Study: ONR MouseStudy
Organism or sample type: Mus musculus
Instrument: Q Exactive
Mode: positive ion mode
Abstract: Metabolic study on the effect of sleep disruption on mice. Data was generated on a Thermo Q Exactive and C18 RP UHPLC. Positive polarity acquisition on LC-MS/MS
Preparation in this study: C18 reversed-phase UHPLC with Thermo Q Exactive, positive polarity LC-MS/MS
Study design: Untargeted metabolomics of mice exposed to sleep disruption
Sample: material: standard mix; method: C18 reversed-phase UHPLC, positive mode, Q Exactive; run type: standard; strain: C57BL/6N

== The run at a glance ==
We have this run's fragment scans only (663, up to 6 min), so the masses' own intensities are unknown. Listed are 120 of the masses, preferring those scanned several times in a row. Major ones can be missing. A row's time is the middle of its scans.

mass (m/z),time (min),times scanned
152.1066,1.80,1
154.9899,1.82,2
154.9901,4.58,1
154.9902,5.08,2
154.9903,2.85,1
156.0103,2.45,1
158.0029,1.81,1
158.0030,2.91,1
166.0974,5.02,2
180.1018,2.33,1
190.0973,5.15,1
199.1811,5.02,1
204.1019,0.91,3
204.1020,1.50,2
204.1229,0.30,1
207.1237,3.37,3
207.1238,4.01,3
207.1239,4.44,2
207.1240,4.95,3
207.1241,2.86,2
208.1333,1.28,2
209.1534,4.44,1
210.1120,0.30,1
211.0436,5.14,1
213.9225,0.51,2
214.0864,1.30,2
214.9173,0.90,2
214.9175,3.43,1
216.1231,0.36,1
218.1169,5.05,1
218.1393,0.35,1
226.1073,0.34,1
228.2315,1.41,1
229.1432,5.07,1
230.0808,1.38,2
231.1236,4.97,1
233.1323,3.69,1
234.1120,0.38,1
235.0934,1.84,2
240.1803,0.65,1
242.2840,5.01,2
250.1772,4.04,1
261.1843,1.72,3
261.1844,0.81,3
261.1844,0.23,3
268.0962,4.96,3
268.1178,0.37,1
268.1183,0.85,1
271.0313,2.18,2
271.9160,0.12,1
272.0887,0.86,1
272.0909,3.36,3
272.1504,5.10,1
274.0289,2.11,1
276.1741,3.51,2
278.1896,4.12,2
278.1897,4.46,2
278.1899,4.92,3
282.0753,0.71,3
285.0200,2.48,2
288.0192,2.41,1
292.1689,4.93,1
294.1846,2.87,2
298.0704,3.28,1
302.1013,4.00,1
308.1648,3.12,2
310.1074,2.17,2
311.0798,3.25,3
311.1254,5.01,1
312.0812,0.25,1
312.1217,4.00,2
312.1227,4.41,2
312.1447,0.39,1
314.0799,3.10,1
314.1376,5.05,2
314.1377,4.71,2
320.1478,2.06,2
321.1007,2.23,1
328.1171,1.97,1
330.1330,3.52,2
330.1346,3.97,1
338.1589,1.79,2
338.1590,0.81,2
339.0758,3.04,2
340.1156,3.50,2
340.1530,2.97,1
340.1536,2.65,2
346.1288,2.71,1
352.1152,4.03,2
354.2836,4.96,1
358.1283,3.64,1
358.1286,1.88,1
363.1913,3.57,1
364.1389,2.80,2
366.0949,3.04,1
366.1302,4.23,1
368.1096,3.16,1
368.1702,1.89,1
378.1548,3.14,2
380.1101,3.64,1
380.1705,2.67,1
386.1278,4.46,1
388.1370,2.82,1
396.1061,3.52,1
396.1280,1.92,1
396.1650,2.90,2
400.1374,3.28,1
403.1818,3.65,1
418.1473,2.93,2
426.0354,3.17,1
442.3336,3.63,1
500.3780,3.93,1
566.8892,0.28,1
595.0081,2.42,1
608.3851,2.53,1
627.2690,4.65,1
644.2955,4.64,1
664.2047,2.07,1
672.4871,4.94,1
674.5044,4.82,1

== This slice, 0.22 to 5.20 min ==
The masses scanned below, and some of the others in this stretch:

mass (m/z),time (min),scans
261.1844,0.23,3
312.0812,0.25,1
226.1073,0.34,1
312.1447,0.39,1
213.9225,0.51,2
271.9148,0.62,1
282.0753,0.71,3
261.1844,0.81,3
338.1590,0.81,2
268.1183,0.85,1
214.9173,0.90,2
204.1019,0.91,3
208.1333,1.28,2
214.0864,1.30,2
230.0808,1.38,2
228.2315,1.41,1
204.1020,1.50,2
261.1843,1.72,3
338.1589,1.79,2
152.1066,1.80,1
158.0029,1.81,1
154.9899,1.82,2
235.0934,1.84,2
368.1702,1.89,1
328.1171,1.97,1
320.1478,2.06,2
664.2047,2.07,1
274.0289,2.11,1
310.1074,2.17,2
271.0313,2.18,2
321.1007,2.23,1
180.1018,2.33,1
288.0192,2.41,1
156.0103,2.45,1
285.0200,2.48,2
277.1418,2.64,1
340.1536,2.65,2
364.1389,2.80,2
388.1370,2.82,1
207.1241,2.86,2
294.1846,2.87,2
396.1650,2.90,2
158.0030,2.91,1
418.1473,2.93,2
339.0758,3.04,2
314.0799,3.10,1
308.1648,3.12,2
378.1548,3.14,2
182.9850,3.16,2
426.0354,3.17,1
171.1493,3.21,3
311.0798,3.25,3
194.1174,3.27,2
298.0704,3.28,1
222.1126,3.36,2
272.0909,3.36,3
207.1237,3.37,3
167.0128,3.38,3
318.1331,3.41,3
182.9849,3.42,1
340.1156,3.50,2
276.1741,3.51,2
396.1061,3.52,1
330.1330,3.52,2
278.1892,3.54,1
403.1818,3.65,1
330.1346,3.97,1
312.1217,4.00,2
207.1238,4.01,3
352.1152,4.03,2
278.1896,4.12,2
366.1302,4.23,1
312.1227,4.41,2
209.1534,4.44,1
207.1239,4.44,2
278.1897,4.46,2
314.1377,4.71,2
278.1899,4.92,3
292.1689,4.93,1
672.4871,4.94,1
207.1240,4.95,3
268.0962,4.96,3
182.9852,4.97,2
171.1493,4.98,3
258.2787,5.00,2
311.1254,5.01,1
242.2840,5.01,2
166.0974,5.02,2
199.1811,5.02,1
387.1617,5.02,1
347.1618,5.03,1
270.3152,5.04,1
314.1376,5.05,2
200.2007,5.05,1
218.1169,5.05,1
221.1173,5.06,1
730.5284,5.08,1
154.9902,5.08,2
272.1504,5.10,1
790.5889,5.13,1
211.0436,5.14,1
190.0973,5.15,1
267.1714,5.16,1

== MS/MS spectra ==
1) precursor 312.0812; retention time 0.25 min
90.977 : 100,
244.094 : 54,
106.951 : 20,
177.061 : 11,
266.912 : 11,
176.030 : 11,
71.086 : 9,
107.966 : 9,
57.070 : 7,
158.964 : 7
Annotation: Fragments with one fitting formula: 71.086 C5H11+, 57.070 C4H9+.

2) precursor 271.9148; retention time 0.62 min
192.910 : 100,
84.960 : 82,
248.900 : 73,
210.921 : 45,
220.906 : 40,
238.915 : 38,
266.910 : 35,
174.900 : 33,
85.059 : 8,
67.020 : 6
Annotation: Reads as inorganic or metal-containing ion. Confidence 0.80.

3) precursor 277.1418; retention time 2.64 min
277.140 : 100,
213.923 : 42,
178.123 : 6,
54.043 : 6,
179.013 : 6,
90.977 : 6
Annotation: Reads as inorganic or metal-containing ion. This scan alone may not settle the call. Confidence 0.73.

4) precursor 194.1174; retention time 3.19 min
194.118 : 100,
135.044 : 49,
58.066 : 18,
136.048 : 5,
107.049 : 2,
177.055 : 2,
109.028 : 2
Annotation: [M]+ of C11H16NO2; best candidate, uncertain: (4-carboxyphenyl)methyl-trimethylazanium, C[N+](C)(C)Cc1ccc(C(=O)O)cc1. Confidence 0.56.
Peak assignments:
- 58.066: C3H8N+
- 107.049: C7H7O+
- 109.028: C6H5O2+
- 135.044: C8H7O2+
- 194.118: precursor
Candidates for C11H16NO2 [M]+, with the chance of each:
- (4-carboxyphenyl)methyl-trimethylazanium, C[N+](C)(C)Cc1ccc(C(=O)O)cc1, p=0.56
- (3-carboxyphenyl)methyl-trimethylazanium, C[N+](C)(C)Cc1cccc(C(=O)O)c1, p=0.06
- other, p=0.38

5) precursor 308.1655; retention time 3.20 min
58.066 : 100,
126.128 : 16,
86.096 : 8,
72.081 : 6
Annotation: Tentative composition C20H22NO2+. This scan alone may not settle the call. Confidence 0.67.
Peak assignments:
- 58.066: C3H8N+
- 72.081: C4H10N+
- 86.096: C5H12N+
- 126.128: C8H16N+

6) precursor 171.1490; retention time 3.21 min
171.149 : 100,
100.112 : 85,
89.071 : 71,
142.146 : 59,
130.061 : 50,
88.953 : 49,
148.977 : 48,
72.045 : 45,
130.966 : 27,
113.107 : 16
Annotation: C9H19N2O+; most likely C9H18N2O as [M+H]+. No structure assigned. Confidence 0.78.
Peak assignments:
- 72.045: C3H6NO+
- 89.071: C3H9N2O+
- 100.112: C6H14N+
- 113.107: C6H13N2+
- 171.149: precursor
Candidates for C9H18N2O [M+H]+, with the chance of each:
- 2-amino-N-cyclohexylpropanamide, CC(N)C(=O)NC1CCCCC1, p=0.24
- 1-Cyclohexyl-3-ethylurea, CCNC(=O)NC1CCCCC1, p=0.12
- other, p=0.64

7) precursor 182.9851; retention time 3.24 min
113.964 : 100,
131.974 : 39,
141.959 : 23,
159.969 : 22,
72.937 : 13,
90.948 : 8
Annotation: Reads as inorganic or metal-containing ion. Confidence 0.80.

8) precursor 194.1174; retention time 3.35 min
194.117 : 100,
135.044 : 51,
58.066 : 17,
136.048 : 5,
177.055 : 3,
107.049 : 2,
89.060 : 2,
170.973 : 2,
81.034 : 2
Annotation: [M]+ of C11H16NO2; best candidate, uncertain: (4-carboxyphenyl)methyl-trimethylazanium, C[N+](C)(C)Cc1ccc(C(=O)O)cc1. Confidence 0.56.
Peak assignments:
- 58.066: C3H8N+
- 81.034: C5H5O+
- 107.049: C7H7O+
- 135.044: C8H7O2+
- 194.117: precursor
Candidates for C11H16NO2 [M]+, with the chance of each:
- (4-carboxyphenyl)methyl-trimethylazanium, C[N+](C)(C)Cc1ccc(C(=O)O)cc1, p=0.56
- (3-carboxyphenyl)methyl-trimethylazanium, C[N+](C)(C)Cc1cccc(C(=O)O)c1, p=0.06
- other, p=0.38

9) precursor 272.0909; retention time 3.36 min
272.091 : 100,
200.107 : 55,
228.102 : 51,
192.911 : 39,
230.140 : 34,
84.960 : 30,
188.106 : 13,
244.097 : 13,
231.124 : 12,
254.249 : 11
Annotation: Tentative composition C15H14NO4+.

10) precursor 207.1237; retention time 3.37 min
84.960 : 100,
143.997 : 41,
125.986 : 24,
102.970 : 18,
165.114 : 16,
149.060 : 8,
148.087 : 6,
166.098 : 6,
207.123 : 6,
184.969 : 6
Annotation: Tentative composition C10H15N4O+. This spectrum alone may not be enough to confirm it. Some main peaks are unassigned, so the spectrum may be mixed.

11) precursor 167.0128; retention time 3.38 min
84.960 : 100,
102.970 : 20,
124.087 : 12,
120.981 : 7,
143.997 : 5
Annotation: Reads as inorganic or metal-containing ion. Confidence 0.80.

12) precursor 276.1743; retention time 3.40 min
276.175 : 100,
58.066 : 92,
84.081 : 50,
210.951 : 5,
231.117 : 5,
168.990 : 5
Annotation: [M+H]+ of C20H21N; best candidate, uncertain: cyclobenzaprine, CN(C)CCC=C1c2ccccc2C=Cc2ccccc21. Confidence 0.54. Class: Dibenzocycloheptenes.
Peak assignments:
- 58.066: C3H8N+
- 84.081: C5H10N+
- 231.117: C18H15+
- 276.175: precursor
Candidates, with the chance of each:
- cyclobenzaprine, CN(C)CCC=C1c2ccccc2C=Cc2ccccc21 as [M+H]+, p=0.54
- E-10-Hydroxyamitriptyline, CN(C)CCC=C1c2ccccc2CC(O)c2ccccc21 as [M+H-H2O]+, p=0.12
- other, p=0.34

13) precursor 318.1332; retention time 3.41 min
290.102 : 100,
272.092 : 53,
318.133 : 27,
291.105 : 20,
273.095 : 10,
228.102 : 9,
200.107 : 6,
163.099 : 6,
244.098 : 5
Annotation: C17H20NO5+; most likely C17H19NO5 as [M+H]+. No structure assigned. Confidence 0.88.
Peak assignments:
- 200.107: C13H14NO+
- 228.102: C14H14NO2+
- 244.098: C14H14NO3+
- 272.092: C15H14NO4+
- 290.102: C15H16NO5+
- 318.133: precursor

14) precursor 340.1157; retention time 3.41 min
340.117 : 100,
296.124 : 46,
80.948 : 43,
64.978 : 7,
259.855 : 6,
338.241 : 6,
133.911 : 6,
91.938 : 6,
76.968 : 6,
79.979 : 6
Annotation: Tentative composition C17H19NNaO5+. Another ion of the same compound would help confirm this.

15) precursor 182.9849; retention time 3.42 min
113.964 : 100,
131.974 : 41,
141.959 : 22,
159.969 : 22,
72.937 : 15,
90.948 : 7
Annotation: Reads as inorganic or metal-containing ion. Confidence 0.80.

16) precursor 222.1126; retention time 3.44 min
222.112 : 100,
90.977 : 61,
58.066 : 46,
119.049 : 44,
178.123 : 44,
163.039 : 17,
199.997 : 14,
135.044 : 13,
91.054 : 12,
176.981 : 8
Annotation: The ion is C12H16NO3+. Confidence 1.00.
Peak assignments:
- 58.066: C3H8N+
- 91.054: C7H7+
- 119.049: C8H7O+
- 135.044: C8H7O2+
- 163.039: C9H7O3+
- 178.123: C11H16NO+
- 222.112: precursor
Candidates for C12H16NO3 [M]+, with the chance of each:
- C[N+](C)(C)CC(=O)c1ccc(C(=O)O)cc1 (in silico), p=0.09
- C[N+](C)(C)C(C(=O)O)C(=O)c1ccccc1 (in silico), p=0.07
- other, p=0.84

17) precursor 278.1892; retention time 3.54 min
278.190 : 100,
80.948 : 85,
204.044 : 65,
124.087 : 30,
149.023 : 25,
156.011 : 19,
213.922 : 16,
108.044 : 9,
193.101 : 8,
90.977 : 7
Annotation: Tentative composition C20H24N+. This scan alone may not settle the call. Some main peaks are unassigned, so the spectrum may be mixed.

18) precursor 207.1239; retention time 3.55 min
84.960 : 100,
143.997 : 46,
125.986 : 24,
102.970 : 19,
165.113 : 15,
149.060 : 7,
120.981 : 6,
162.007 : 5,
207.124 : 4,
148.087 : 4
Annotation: Tentative composition C10H15N4O+. This spectrum alone may not be enough to confirm it. Some main peaks are unassigned, so the spectrum may be mixed.

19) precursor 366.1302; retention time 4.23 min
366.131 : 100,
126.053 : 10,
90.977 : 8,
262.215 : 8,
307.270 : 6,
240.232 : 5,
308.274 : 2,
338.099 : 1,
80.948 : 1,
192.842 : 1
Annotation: The ion is C19H21NNaO5+. Another ion of the same compound would help confirm this.

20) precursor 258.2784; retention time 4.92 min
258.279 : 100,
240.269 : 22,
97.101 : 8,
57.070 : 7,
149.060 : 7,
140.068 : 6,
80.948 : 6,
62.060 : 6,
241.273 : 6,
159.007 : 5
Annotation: C16H36NO+; most likely C16H35NO as [M+H]+. No structure assigned. Confidence 0.92.
Peak assignments:
- 57.070: C4H9+
- 62.060: C2H8NO+
- 97.101: C7H13+
- 240.269: C16H34N+
- 258.279: precursor
Candidates for C16H35NO [M+H]+, with the chance of each:
- 1-aminohexadecan-2-ol, CCCCCCCCCCCCCCC(O)CN, p=0.34
- 1-amino-4-hexyldecan-2-ol, CCCCCCC(CCCCCC)CC(O)CN, p=0.06
- other, p=0.60

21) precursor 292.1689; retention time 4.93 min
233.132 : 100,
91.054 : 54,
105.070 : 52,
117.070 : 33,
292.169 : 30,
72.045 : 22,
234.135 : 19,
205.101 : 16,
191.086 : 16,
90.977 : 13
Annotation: C20H22NO+; most likely C20H21NO as [M+H]+. No structure assigned. Confidence 0.98. Class: Dibenzocycloheptenes.
Peak assignments:
- 72.045: C3H6NO+
- 91.054: C7H7+
- 105.070: C8H9+
- 117.070: C9H9+
- 191.086: C15H11+
- 205.101: C16H13+
- 233.132: C18H17+
- 292.169: precursor

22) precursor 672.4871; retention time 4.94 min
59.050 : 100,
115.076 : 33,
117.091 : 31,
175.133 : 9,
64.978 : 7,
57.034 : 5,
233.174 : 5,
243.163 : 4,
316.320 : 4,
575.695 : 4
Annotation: C33H70NO12+; most likely C33H66O12 as [M+NH4]+. No structure assigned. Confidence 0.96. Class: Organooxygen compounds.
Peak assignments:
- 57.034: C3H5O+
- 59.050: C3H7O+
- 115.076: C6H11O2+
- 117.091: C6H13O2+
- 175.133: C9H19O3+
- 233.174: C12H25O4+
- 316.320: C19H42NO2+
Candidates for C33H66O12 [M+NH4]+, with the chance of each:
- CC(O)COC(C)COC(C)COC(C)COC(C)COC(C)COC(C)COC(C)COC(C)COC(C)COCC1CO1 (in silico), p=0.08
- CC(CO)OCC(C)OCC(C)OCC(C)OCC(C)OCC(C)OCC(C)OCC(C)OCC(C)OCC(C)OCC1CO1 (in silico), p=0.03
- other, p=0.89

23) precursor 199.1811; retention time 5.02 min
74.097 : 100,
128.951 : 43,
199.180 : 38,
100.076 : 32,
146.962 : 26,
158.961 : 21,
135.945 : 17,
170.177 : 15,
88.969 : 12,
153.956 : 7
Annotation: Tentative composition C11H23N2O+. Confidence 0.62.
Peak assignments:
- 74.097: C4H12N+
- 100.076: C5H10NO+
- 199.180: precursor
Candidates for C11H22N2O [M+H]+, with the chance of each:
- 3-cyclohexyl-1,1-diethylurea, CCN(CC)C(=O)NC1CCCCC1, p=0.28
- other, p=0.72

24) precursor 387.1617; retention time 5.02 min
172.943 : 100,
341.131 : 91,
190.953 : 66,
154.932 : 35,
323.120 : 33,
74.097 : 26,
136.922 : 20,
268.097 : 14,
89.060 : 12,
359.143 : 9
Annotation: Fragments with one fitting formula: 89.060 C4H9O2+, 74.097 C4H12N+.

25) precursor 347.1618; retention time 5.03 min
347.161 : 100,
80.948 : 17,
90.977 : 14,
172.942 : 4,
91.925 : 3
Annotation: Tentative composition C18H28KO4+. Another ion of the same compound would help confirm this.

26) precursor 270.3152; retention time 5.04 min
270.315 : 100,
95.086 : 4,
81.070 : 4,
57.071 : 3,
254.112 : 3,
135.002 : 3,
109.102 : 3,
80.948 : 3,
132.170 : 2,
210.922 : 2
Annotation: The ion is C18H40N+.

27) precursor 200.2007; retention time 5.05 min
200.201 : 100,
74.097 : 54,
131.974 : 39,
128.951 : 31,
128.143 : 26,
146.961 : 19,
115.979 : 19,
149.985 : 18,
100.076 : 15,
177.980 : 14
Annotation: C12H26NO+; most likely C12H25NO as [M+H]+. No structure assigned.

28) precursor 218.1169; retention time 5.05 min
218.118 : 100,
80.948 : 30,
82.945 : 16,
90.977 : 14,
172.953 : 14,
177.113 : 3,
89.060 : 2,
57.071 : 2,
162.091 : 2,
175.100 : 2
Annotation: Fragments with one fitting formula: 89.060 C4H9O2+, 57.071 C4H9+.

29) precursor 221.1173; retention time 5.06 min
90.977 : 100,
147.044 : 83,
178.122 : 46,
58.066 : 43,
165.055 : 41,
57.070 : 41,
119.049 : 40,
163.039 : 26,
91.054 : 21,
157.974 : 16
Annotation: C13H17O3+; most likely C13H16O3 as [M+H]+. No structure assigned. Confidence 0.89.
Peak assignments:
- 57.070: C4H9+
- 91.054: C7H7+
- 119.049: C8H7O+
- 147.044: C9H7O2+
- 163.039: C9H7O3+
- 165.055: C9H9O3+
Candidates for C13H16O3 [M+H]+, with the chance of each:
- 3-(4-butoxyphenyl)prop-2-enoic acid, CCCCOc1ccc(C=CC(=O)O)cc1, p=0.09
- 3-[4-(2-methylpropoxy)phenyl]prop-2-enoic acid, CC(C)COc1ccc(C=CC(=O)O)cc1, p=0.07
- 3-(3-tert-butyl-4-hydroxyphenyl)prop-2-enoic acid, CC(C)(C)c1cc(C=CC(=O)O)ccc1O, p=0.03
- other, p=0.81

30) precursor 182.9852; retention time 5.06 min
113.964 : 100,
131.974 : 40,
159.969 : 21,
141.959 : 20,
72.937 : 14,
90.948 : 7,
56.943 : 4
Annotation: Reads as inorganic or metal-containing ion. Confidence 0.80.

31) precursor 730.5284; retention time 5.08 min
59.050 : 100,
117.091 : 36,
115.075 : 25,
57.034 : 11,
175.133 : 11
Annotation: Tentative composition C36H76NO13+. Confidence 0.67.
Peak assignments:
- 57.034: C3H5O+
- 59.050: C3H7O+
- 115.075: C6H11O2+
- 117.091: C6H13O2+
- 175.133: C9H19O3+
Candidates for C36H72O13 [M+NH4]+, with the chance of each:
- CC(O)COC(C)COC(C)COC(C)COC(C)COC(C)COC(C)COC(C)COC(C)COC(C)COC(C)COCC1CO1 (in silico), p=0.12
- other, p=0.88

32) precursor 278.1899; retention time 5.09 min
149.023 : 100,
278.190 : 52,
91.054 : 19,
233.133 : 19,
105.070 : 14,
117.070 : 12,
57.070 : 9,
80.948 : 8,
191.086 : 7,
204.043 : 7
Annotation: The ion is C20H24N+.

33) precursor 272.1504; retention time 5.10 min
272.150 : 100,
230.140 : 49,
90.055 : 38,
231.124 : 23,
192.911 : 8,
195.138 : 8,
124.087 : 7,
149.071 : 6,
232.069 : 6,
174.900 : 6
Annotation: The ion is C14H18N5O+. Another ion of the same compound would help confirm this.

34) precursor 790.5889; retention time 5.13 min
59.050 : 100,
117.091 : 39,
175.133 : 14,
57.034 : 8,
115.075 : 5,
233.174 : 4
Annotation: [M+NH4]+ of C39H80O14, probably CC(O)COC(C)COC(C)COC(C)COC(C)COC(C)COC(C)COC(C)COC(C)COC(C)COC(C)COC(C)COC(C)CO. Confidence 0.77.
Peak assignments:
- 57.034: C3H5O+
- 59.050: C3H7O+
- 115.075: C6H11O2+
- 117.091: C6H13O2+
- 175.133: C9H19O3+
- 233.174: C12H25O4+
Candidates for C39H80O14 [M+NH4]+, with the chance of each:
- CC(O)COC(C)COC(C)COC(C)COC(C)COC(C)COC(C)COC(C)COC(C)COC(C)COC(C)COC(C)COC(C)CO, p=0.77
- other, p=0.23

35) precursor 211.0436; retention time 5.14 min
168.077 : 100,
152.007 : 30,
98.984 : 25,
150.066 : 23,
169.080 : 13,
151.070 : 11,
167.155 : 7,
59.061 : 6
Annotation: Fragments with one fitting formula: 59.061 C2H7N2+.

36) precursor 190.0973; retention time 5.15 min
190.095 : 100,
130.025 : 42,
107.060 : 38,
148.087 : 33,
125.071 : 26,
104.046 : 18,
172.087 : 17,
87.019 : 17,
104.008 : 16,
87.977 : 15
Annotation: Neutral losses: H2O to 172.087, C2H2O to 148.087. Fragments with one fitting formula: 107.060 C6H7N2+.

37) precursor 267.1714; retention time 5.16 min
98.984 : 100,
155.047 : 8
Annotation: [M+H]+ of C12H27O4P; best candidate, uncertain: Tributyl phosphate, CCCCOP(=O)(OCCCC)OCCCC. Confidence 0.64. Class: Organic phosphoric acids and derivatives.
Peak assignments:
- 98.984: H4O4P+
- 155.047: C4H12O4P+
Candidates for C12H27O4P [M+H]+, with the chance of each:
- Tributyl phosphate, CCCCOP(=O)(OCCCC)OCCCC, p=0.64
- Triisobutyl phosphate, CC(C)COP(=O)(OCC(C)C)OCC(C)C, p=0.04
- other, p=0.32

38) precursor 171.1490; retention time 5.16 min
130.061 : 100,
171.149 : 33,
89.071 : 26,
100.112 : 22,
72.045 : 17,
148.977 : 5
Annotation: C9H19N2O+; most likely C9H18N2O as [M+H]+. No structure assigned. Some main peaks are unassigned, so the spectrum may be mixed.

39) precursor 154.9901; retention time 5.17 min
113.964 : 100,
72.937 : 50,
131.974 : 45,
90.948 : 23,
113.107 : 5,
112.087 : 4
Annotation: Reads as inorganic or metal-containing ion. Confidence 0.80.

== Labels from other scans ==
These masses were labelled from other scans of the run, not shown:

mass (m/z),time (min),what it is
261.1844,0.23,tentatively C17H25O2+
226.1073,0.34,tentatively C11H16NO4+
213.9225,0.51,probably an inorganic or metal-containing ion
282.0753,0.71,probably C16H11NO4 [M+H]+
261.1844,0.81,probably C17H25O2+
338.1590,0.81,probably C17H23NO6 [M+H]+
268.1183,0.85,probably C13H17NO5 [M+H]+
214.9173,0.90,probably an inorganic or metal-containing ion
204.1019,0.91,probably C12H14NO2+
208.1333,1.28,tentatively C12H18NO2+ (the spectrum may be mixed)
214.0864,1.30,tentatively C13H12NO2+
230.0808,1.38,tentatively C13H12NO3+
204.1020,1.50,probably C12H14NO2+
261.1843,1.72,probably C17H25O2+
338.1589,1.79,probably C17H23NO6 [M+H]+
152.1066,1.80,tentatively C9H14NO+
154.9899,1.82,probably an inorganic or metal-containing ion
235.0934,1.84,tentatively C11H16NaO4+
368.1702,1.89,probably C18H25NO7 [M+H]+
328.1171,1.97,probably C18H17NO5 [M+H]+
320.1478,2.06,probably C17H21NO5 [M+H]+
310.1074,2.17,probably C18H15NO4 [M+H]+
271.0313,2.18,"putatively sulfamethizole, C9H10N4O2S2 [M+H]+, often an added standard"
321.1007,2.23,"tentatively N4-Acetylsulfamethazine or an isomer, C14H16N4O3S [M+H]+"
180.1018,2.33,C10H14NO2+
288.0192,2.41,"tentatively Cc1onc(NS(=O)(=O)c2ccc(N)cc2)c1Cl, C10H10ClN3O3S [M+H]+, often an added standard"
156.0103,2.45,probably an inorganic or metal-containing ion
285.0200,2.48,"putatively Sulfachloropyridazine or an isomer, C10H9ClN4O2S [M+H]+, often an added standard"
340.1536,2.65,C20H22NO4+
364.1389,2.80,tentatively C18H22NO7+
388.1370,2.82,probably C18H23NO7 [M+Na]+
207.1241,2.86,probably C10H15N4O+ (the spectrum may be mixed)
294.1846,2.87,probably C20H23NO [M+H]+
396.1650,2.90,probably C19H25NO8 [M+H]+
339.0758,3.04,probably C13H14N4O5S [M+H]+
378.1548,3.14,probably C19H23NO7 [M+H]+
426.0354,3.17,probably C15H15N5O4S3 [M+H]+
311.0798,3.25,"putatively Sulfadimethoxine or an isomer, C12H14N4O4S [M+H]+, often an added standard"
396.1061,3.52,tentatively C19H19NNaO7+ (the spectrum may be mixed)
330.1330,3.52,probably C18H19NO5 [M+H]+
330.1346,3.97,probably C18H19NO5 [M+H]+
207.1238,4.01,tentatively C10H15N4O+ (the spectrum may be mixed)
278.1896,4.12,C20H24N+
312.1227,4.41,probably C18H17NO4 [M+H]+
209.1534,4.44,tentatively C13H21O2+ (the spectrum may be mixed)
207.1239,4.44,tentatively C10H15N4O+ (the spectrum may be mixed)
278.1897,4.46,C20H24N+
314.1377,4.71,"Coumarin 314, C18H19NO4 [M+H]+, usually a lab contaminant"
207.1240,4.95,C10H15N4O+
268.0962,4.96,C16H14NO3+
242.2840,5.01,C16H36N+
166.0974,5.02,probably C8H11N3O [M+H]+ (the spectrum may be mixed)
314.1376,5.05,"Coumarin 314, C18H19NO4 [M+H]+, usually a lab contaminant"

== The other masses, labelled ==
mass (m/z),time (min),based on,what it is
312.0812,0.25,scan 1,unknown
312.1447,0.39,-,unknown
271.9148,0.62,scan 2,probably an inorganic or metal-containing ion
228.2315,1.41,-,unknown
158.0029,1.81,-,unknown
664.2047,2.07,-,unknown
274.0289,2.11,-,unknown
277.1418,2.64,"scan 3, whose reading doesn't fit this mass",unknown
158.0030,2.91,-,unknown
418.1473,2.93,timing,probably [M+Na]+ of the molecule that gives 396.1650 (C19H25NO8)
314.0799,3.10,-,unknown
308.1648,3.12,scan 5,tentatively C20H22NO2+
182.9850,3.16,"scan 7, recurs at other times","probably an inorganic or metal-containing ion (perhaps background, or a peak's tail)"
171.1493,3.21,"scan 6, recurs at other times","probably C9H18N2O [M+H]+ (perhaps background, or a peak's tail)"
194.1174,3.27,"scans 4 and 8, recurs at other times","tentatively (4-carboxyphenyl)methyl-trimethylazanium, C11H16NO2 [M]+, usually a lab contaminant (perhaps background, or a peak's tail)"
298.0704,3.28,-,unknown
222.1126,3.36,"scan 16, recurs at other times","C12H16NO3+ (perhaps background, or a peak's tail)"
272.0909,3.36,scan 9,tentatively C15H14NO4+
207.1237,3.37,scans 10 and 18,tentatively C10H15N4O+ (the spectrum may be mixed)
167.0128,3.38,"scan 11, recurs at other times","probably an inorganic or metal-containing ion (perhaps background, or a peak's tail)"
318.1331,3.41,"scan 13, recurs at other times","probably C17H19NO5 [M+H]+ (perhaps background, or a peak's tail)"
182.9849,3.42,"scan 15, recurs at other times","probably an inorganic or metal-containing ion (perhaps background, or a peak's tail)"
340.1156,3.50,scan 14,tentatively C17H19NNaO5+
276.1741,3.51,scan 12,"tentatively cyclobenzaprine, C20H21N [M+H]+"
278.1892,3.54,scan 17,tentatively C20H24N+ (the spectrum may be mixed)
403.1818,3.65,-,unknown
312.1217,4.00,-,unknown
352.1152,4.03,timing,probably [M+Na]+ of the molecule that gives 330.1346 (C18H19NO5)
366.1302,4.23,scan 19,probably C19H21NNaO5+
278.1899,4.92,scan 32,probably C20H24N+
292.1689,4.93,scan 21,probably C20H21NO [M+H]+
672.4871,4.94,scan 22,probably C33H66O12 [M+NH4]+
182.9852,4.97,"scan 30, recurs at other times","probably an inorganic or metal-containing ion (perhaps background, or a peak's tail)"
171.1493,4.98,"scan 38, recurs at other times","probably C9H18N2O [M+H]+ (the spectrum may be mixed) (perhaps background, or a peak's tail)"
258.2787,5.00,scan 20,probably C16H35NO [M+H]+
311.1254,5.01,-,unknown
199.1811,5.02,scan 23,tentatively C11H23N2O+
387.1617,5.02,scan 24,unknown
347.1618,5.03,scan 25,tentatively C18H28KO4+
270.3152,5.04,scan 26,probably C18H40N+
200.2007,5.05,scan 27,probably C12H25NO [M+H]+
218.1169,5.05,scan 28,unknown
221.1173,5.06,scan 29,probably C13H16O3 [M+H]+
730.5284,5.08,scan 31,tentatively C36H76NO13+
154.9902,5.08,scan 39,probably an inorganic or metal-containing ion
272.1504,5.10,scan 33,probably C14H18N5O+
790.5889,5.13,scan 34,"likely CC(O)COC(C)COC(C)COC(C)COC(C)COC(C)COC(C)COC(C)COC(C)COC(C)COC(C)COC(C)COC(C)CO, C39H80O14 [M+NH4]+, usually a lab contaminant"
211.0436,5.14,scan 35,unknown
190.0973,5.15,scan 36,unknown
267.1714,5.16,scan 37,"tentatively Tributyl phosphate, C12H27O4P [M+H]+, usually a lab contaminant"

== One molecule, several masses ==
- At 2.90 min, 2 masses probably come from one molecule, C19H25NO8: 396.1650 [M+H]+ and 418.1473 [M+Na]+.
- At 3.97 min, 2 masses probably come from one molecule, C18H19NO5: 330.1346 [M+H]+ and 352.1152 [M+Na]+.